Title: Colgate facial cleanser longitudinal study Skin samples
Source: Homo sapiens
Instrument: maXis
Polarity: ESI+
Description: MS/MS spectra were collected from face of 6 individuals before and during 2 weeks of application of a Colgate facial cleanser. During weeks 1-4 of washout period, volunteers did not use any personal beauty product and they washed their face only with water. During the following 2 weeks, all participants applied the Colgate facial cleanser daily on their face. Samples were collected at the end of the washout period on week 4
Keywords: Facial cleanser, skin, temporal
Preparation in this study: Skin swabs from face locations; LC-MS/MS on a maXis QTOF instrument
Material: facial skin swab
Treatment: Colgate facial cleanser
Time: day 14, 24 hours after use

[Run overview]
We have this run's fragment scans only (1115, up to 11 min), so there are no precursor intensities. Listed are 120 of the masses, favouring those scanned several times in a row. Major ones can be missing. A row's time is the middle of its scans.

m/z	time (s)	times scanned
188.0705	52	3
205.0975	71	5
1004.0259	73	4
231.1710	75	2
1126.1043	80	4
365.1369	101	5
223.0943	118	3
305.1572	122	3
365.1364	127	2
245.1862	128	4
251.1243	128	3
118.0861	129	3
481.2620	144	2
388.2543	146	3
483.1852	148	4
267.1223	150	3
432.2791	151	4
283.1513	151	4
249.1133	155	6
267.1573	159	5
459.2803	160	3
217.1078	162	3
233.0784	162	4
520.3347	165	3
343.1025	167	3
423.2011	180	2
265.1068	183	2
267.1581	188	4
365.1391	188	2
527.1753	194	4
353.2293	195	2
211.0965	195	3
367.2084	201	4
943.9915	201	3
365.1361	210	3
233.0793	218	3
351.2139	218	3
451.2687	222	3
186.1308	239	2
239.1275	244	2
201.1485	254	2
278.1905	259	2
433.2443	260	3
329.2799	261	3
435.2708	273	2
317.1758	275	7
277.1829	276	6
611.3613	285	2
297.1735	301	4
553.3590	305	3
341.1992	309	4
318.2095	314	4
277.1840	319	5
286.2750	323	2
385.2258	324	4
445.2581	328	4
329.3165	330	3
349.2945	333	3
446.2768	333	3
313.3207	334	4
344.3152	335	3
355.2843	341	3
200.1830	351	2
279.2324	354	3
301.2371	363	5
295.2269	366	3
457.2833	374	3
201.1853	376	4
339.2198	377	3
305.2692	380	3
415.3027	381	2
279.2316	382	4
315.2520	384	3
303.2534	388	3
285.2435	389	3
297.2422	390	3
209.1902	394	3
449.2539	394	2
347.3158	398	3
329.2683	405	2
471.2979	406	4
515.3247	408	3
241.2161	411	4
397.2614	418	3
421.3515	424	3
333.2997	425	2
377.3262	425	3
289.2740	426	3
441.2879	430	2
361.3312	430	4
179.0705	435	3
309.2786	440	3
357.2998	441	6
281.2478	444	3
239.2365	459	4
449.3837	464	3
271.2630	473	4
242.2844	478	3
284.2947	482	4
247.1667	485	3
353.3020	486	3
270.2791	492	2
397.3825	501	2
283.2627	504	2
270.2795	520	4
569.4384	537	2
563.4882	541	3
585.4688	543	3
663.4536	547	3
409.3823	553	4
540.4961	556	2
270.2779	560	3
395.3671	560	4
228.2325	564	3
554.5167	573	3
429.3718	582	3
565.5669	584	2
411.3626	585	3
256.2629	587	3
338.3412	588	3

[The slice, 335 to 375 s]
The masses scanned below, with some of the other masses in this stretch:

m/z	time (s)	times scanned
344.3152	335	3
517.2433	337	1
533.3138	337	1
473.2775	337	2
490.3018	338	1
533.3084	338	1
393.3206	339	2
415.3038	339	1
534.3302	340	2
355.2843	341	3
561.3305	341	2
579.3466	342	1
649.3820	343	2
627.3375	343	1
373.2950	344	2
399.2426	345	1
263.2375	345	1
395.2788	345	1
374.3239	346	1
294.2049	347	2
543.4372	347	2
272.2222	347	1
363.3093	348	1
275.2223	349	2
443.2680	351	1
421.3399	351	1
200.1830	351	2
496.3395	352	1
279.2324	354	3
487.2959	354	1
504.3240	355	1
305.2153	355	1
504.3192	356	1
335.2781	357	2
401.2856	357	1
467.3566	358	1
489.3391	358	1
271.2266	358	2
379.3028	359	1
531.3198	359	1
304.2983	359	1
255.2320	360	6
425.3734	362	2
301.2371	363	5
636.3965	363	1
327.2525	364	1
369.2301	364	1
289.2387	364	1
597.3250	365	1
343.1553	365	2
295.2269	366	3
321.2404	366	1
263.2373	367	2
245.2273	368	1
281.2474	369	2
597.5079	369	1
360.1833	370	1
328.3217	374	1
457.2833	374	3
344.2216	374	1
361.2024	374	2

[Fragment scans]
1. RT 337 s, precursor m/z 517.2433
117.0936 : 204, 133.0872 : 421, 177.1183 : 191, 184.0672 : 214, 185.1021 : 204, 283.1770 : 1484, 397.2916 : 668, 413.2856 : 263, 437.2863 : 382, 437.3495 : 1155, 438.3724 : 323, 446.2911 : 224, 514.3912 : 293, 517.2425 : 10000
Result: Precursor loses SO3 to 437.2863.

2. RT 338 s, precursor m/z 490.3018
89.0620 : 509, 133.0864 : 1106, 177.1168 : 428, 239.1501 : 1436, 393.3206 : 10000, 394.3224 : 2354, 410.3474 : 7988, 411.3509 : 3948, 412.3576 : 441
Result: C21H48NO9S+; most likely C21H44O9S as [M+NH4]+. No structure assigned.

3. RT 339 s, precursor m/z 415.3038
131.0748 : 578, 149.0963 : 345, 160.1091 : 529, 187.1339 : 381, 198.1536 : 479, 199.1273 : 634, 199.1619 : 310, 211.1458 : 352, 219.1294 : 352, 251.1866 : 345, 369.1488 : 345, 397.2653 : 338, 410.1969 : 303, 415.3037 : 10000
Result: Best ion formula, uncertain: C21H44NaO6+. Another ion of the same compound would help confirm this.

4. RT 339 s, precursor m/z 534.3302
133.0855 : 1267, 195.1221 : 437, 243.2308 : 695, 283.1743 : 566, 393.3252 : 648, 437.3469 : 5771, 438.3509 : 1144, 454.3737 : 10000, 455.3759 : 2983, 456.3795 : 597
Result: C23H52NO10S+; most likely C23H48O10S as [M+NH4]+. No structure assigned.

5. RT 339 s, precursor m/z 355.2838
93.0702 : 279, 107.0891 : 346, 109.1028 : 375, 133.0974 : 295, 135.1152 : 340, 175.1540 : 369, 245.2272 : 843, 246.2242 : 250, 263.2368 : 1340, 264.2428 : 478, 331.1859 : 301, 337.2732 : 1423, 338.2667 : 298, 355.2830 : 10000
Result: The ion is C21H39O4+.

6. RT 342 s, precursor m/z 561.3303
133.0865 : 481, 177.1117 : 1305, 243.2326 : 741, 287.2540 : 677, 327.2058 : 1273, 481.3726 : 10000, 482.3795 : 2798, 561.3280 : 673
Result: Best ion formula, uncertain: C25H53O11S+. Another ion of the same compound would help confirm this.
Annotated peaks: 133.0865: C6H13O3+; 177.1117: C8H17O4+; 243.2326: C15H31O2+; 481.3726: C25H53O8+ (loss of SO3); 561.3280: C25H53O11S+ (precursor)

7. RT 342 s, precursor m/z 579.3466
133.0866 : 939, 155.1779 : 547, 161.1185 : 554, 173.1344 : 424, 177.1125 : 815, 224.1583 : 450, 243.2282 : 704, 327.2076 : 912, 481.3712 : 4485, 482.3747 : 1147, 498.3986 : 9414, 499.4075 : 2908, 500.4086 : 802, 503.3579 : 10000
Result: Precursor loses H3PO4 to 481.3712. By mass alone: 155.1779 C11H23+.

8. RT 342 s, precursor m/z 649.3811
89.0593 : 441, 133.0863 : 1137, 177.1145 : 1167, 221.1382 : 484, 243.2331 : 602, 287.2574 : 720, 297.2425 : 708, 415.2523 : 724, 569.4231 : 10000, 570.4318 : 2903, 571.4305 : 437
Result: C29H61O13S+; most likely C29H60O13S as [M+H]+. No structure assigned. Class: Organic sulfuric acids and derivatives.
Annotated peaks: 89.0593: C4H9O2+; 133.0863: C6H13O3+; 221.1382: C10H21O5+; 243.2331: C15H31O2+; 287.2574: C17H35O3+; 297.2425: C18H33O3+; 415.2523: C18H39O10+; 569.4231: C29H61O10+ (loss of SO3)
Candidates for C29H60O13S [M+H]+, with the chance of each: 19% CCCCCCCCCCCOCCOCCOCCOCCOCCOCCOCCOCCOCCOS(=O)(=O)O (in silico); 81% other

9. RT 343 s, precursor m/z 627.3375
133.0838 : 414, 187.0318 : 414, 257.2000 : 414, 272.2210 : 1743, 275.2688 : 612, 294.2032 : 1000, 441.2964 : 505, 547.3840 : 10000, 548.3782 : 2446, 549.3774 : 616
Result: C27H56NaO12S+; most likely C27H56O12S as [M+Na]+. No structure assigned. Class: Organic sulfuric acids and derivatives. Another ion of the same compound would help confirm this.
Annotated peaks: 547.3840: C27H56NaO9+ (loss of SO3)

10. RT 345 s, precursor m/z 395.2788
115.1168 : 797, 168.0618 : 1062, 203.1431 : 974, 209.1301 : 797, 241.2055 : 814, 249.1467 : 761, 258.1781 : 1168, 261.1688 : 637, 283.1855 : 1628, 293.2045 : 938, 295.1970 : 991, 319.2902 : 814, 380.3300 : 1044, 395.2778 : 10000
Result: Best ion formula, uncertain: C21H40NaO5+. Another ion of the same compound would help confirm this.

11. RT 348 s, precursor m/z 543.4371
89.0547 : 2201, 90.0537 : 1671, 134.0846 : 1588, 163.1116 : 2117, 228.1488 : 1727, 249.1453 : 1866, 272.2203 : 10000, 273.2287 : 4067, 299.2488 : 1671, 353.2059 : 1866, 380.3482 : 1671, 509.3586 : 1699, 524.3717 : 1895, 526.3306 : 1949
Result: The ion is C30H59N2O6+. A better scan would help confirm this.
Annotated peaks: 90.0537: C3H8NO2+; 163.1116: C11H15O+; 249.1453: C10H21N2O5+; 272.2203: C15H30NO3+

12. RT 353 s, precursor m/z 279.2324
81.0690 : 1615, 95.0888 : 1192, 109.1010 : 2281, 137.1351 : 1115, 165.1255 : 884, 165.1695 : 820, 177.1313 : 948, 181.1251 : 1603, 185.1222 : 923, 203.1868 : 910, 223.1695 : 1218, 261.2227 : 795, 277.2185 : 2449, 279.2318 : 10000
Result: The ion is C18H31O2+.

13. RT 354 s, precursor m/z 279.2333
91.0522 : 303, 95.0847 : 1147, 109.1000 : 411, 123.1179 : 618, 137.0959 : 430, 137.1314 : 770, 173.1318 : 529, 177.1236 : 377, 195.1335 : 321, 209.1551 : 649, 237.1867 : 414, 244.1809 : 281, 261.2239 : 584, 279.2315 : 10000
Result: Best ion formula, uncertain: C18H31O2+.

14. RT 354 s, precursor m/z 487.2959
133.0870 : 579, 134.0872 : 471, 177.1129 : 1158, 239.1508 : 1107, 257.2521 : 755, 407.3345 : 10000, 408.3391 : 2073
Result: [M+H]+ of C22H46O9S; probably C12-alkyl-5-ethoxy-sulfate, CCCCCCCCCCCCOCCOCCOCCOCCOCCOS(=O)(=O)O or a near isomer. Class: Organic sulfuric acids and derivatives.
Annotated peaks: 133.0870: C6H13O3+; 177.1129: C8H17O4+; 407.3345: C22H47O6+ (loss of SO3)

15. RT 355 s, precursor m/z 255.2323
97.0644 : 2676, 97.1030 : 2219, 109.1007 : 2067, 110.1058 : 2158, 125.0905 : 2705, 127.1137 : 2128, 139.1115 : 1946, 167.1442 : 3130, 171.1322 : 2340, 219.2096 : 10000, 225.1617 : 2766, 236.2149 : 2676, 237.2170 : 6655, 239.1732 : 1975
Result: C16H31O2+; most likely C16H30O2 as [M+H]+. No structure assigned. Some main peaks are unassigned, so the spectrum may be mixed.

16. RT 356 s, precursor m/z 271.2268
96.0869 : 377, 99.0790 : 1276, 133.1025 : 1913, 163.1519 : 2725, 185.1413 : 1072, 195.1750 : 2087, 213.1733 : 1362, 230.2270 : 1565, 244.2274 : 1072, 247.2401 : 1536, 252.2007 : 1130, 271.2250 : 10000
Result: The ion is C16H31O3+. A better scan would help confirm this.

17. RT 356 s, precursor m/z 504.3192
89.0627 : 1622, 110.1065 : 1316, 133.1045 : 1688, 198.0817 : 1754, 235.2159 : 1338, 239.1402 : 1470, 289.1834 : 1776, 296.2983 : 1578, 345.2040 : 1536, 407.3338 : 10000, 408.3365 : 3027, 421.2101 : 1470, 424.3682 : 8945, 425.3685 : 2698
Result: Comes out with scan 14, and together they fit one molecule, C22H46O9S, as [M+H]+ there and [M+NH4]+ here. The ion is then C22H50NO9S+.

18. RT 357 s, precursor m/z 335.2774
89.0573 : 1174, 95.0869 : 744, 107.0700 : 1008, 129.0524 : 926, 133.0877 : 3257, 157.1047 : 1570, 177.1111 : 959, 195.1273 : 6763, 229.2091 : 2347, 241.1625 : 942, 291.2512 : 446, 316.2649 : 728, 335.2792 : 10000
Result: The ion is C18H39O5+. A better scan would help confirm this. Some main peaks are unassigned, so the spectrum may be mixed.

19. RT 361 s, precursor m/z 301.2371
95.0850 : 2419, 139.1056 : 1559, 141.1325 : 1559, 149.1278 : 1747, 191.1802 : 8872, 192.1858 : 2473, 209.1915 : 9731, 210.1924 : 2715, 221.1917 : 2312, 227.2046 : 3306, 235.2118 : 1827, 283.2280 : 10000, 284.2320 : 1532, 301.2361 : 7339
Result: The ion is C17H33O4+. A better scan would help confirm this.

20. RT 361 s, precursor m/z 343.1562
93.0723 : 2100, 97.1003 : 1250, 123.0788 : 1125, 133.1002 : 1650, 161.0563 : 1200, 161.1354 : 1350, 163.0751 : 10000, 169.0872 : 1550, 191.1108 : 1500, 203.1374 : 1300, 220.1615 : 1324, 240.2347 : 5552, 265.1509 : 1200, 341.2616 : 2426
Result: The ion is C20H23O5+. A better scan would help confirm this. Some main peaks are unassigned, so the spectrum may be mixed.

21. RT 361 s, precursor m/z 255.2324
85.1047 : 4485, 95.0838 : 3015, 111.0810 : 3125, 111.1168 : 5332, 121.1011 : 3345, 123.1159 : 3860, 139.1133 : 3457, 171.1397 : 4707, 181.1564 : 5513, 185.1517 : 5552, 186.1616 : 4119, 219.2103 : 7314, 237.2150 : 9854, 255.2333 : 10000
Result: Best ion formula, uncertain: C16H31O2+. Some main peaks are unassigned, so the spectrum may be mixed.

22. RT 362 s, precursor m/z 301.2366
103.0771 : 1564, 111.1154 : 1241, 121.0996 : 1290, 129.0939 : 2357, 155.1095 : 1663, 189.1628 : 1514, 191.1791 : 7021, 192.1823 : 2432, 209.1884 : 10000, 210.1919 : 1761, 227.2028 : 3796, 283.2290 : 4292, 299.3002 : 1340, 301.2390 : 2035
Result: The ion is C17H33O4+. A better scan would help confirm this.

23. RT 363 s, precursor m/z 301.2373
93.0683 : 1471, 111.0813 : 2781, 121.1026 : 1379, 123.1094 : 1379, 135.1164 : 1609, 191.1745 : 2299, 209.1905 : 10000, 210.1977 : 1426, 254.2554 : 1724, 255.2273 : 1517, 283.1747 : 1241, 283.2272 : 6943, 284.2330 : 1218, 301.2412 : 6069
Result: Precursor loses H2O to 283.2272. Ranked ion formulas (unconfirmed): C17H33O4+ 0.77. If right, neutral C17H32O4, [M+H]+. Assuming C17H33O4+: fragments: 283.2272 C17H31O3+, 209.1905 C14H25O+, 135.1164 C10H15+, 111.0813 C7H11O+.

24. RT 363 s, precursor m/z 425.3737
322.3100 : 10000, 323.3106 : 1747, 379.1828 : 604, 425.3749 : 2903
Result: C25H49N2O3+; most likely C25H48N2O3 as [M+H]+. No structure assigned. A better scan would help confirm this.
Annotated peaks: 322.3100: C21H40NO+; 425.3749: C25H49N2O3+ (precursor)
Candidates, with the chance of each: 34% CCCCCCCCC=CCCCCCCCC(=O)NCCC[N+](C)(C)CC(=O)[O-] as [M+H]+; 17% CCCCCCCCC=CCCCCCCCC(=O)NCCC[N+](C)(C)CC(=O)O as [M]+; 5% CCCCCCC=CCCCCCCCCCC(=O)NCCC[N+](C)(C)CC(=O)[O-] as [M+H]+; 44% other

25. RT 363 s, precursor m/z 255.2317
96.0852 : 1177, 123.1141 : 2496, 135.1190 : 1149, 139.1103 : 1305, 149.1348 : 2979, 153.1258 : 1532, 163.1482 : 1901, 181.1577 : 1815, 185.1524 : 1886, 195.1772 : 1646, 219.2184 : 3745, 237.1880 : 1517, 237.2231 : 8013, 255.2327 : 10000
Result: The ion is C16H31O2+.

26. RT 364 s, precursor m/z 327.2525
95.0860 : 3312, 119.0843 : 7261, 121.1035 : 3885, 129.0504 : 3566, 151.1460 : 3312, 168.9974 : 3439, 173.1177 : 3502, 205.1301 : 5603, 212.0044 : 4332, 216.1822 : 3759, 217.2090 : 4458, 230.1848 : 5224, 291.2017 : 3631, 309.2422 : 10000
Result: Precursor loses H2O to 309.2422. By mass alone: 95.0860 C7H11+.

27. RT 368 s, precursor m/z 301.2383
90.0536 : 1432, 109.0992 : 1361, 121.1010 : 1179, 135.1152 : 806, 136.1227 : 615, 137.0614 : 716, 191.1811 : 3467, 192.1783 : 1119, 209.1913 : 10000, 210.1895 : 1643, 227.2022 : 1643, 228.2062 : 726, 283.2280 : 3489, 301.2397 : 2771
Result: Best ion formula, uncertain: C17H33O4+. A better scan would help confirm this.
Annotated peaks: 121.1010: C9H13+; 209.1913: C14H25O+ (loss of C3H8O3); 283.2280: C17H31O3+ (loss of H2O); 301.2397: C17H33O4+ (precursor)

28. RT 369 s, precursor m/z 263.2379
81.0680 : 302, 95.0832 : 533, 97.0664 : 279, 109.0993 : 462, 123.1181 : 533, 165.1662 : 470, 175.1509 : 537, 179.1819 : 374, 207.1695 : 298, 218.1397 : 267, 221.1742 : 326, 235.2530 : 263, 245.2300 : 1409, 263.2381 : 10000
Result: Best ion formula, uncertain: C18H31O+.

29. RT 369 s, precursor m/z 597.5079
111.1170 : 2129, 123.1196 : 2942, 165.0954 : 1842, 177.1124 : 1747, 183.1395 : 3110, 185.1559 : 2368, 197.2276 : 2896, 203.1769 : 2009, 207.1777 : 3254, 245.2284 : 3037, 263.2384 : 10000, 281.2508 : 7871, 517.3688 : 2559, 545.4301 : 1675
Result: Best ion formula, uncertain: C36H69O6+. Some main peaks are unassigned, so the spectrum may be mixed.

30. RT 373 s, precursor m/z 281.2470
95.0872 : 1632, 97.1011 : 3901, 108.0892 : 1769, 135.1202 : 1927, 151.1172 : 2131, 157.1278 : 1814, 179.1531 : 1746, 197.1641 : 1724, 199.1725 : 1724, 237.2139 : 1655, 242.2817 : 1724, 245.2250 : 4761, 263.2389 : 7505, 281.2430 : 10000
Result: Precursor loses 2 H2O to 245.2250. By mass alone: 97.1011 C7H13+.

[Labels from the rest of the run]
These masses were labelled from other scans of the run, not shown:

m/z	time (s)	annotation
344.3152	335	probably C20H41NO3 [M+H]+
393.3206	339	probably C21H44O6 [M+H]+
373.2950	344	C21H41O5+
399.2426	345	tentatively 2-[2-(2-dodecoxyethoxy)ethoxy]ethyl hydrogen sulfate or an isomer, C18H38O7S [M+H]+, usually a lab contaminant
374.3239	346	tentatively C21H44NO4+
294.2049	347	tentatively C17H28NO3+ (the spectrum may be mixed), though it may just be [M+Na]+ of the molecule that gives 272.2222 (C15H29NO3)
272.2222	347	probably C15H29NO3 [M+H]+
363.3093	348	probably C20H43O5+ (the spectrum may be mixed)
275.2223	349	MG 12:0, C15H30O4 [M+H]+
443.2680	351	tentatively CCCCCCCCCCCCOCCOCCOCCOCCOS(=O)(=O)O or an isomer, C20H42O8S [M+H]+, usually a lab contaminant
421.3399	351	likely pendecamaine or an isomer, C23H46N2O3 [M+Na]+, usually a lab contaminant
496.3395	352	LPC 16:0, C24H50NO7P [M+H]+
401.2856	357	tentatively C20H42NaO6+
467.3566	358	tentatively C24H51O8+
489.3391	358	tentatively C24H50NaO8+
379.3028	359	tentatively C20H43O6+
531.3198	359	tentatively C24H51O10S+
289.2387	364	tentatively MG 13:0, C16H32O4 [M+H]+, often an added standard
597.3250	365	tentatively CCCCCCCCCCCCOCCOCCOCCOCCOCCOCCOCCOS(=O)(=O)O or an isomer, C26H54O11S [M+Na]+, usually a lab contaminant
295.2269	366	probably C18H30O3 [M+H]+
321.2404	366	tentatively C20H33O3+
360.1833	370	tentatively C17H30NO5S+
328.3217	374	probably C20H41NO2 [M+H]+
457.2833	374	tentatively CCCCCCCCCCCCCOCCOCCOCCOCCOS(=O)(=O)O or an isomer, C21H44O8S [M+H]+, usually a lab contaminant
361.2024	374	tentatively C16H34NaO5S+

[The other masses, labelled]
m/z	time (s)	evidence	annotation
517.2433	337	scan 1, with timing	probably [M+2Na-H]+ of the molecule that gives 490.3018 (C21H44O9S)
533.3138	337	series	likely an ethoxylated polymer, one of a series with steps of C2H4O
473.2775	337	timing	probably [M+H]+ of the molecule that gives 490.3018 (C21H44O9S)
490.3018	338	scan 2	probably C21H44O9S [M+NH4]+
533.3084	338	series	likely an ethoxylated polymer, one of a series with steps of C2H4O
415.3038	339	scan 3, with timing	probably [M+Na]+ of the molecule that gives 393.3206 (C21H44O6)
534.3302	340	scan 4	probably C23H48O10S [M+NH4]+
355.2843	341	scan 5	probably C21H39O4+
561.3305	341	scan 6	tentatively C25H53O11S+
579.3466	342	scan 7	no label
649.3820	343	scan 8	probably C29H60O13S [M+H]+
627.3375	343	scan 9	probably C27H56O12S [M+Na]+
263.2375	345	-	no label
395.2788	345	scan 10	tentatively C21H40NaO5+
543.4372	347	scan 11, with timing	probably [2M+H]+ of the molecule that gives 272.2222 (C15H29NO3)
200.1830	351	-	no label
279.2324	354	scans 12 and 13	probably C18H31O2+
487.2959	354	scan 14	likely C12-alkyl-5-ethoxy-sulfate or an isomer, C22H46O9S [M+H]+, usually a lab contaminant
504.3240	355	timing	probably [M+NH4]+ of the molecule that gives 487.2959 (likely C12-alkyl-5-ethoxy-sulfate or an isomer), usually a lab contaminant
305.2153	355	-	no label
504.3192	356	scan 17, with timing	probably [M+NH4]+ of the molecule that gives 487.2959 (likely C12-alkyl-5-ethoxy-sulfate or an isomer), usually a lab contaminant
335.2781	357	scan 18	probably C18H39O5+ (the spectrum may be mixed)
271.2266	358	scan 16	probably C16H31O3+
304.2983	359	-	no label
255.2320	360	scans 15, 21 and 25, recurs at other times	probably C16H30O2 [M+H]+ (the spectrum may be mixed) (perhaps background, or a peak's tail)
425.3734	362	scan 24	probably C25H48N2O3 [M+H]+
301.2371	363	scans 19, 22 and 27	probably C17H33O4+
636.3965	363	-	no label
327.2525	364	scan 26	no label
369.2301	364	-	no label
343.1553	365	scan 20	probably C20H23O5+ (the spectrum may be mixed)
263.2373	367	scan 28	tentatively C18H31O+
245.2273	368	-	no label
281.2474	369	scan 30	no label
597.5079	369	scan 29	tentatively C36H69O6+ (the spectrum may be mixed)
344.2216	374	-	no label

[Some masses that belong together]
- At 338 s, 3 masses probably come from one molecule, C21H44O9S: 490.3018 [M+NH4]+, 473.2775 [M+H]+ and 517.2433 [M+2Na-H]+.
- At 339 s, 2 masses probably come from one molecule, C21H44O6: 393.3206 [M+H]+ and 415.3038 [M+Na]+.
- At 347 s, 2 masses probably come from one molecule, C15H29NO3: 272.2222 [M+H]+ and 543.4372 [2M+H]+.
- At 354 s, 3 masses probably come from one molecule, likely C12-alkyl-5-ethoxy-sulfate or an isomer (C22H46O9S), usually a lab contaminant: 487.2959 [M+H]+, 504.3192 [M+NH4]+ and 504.3240 [M+NH4]+.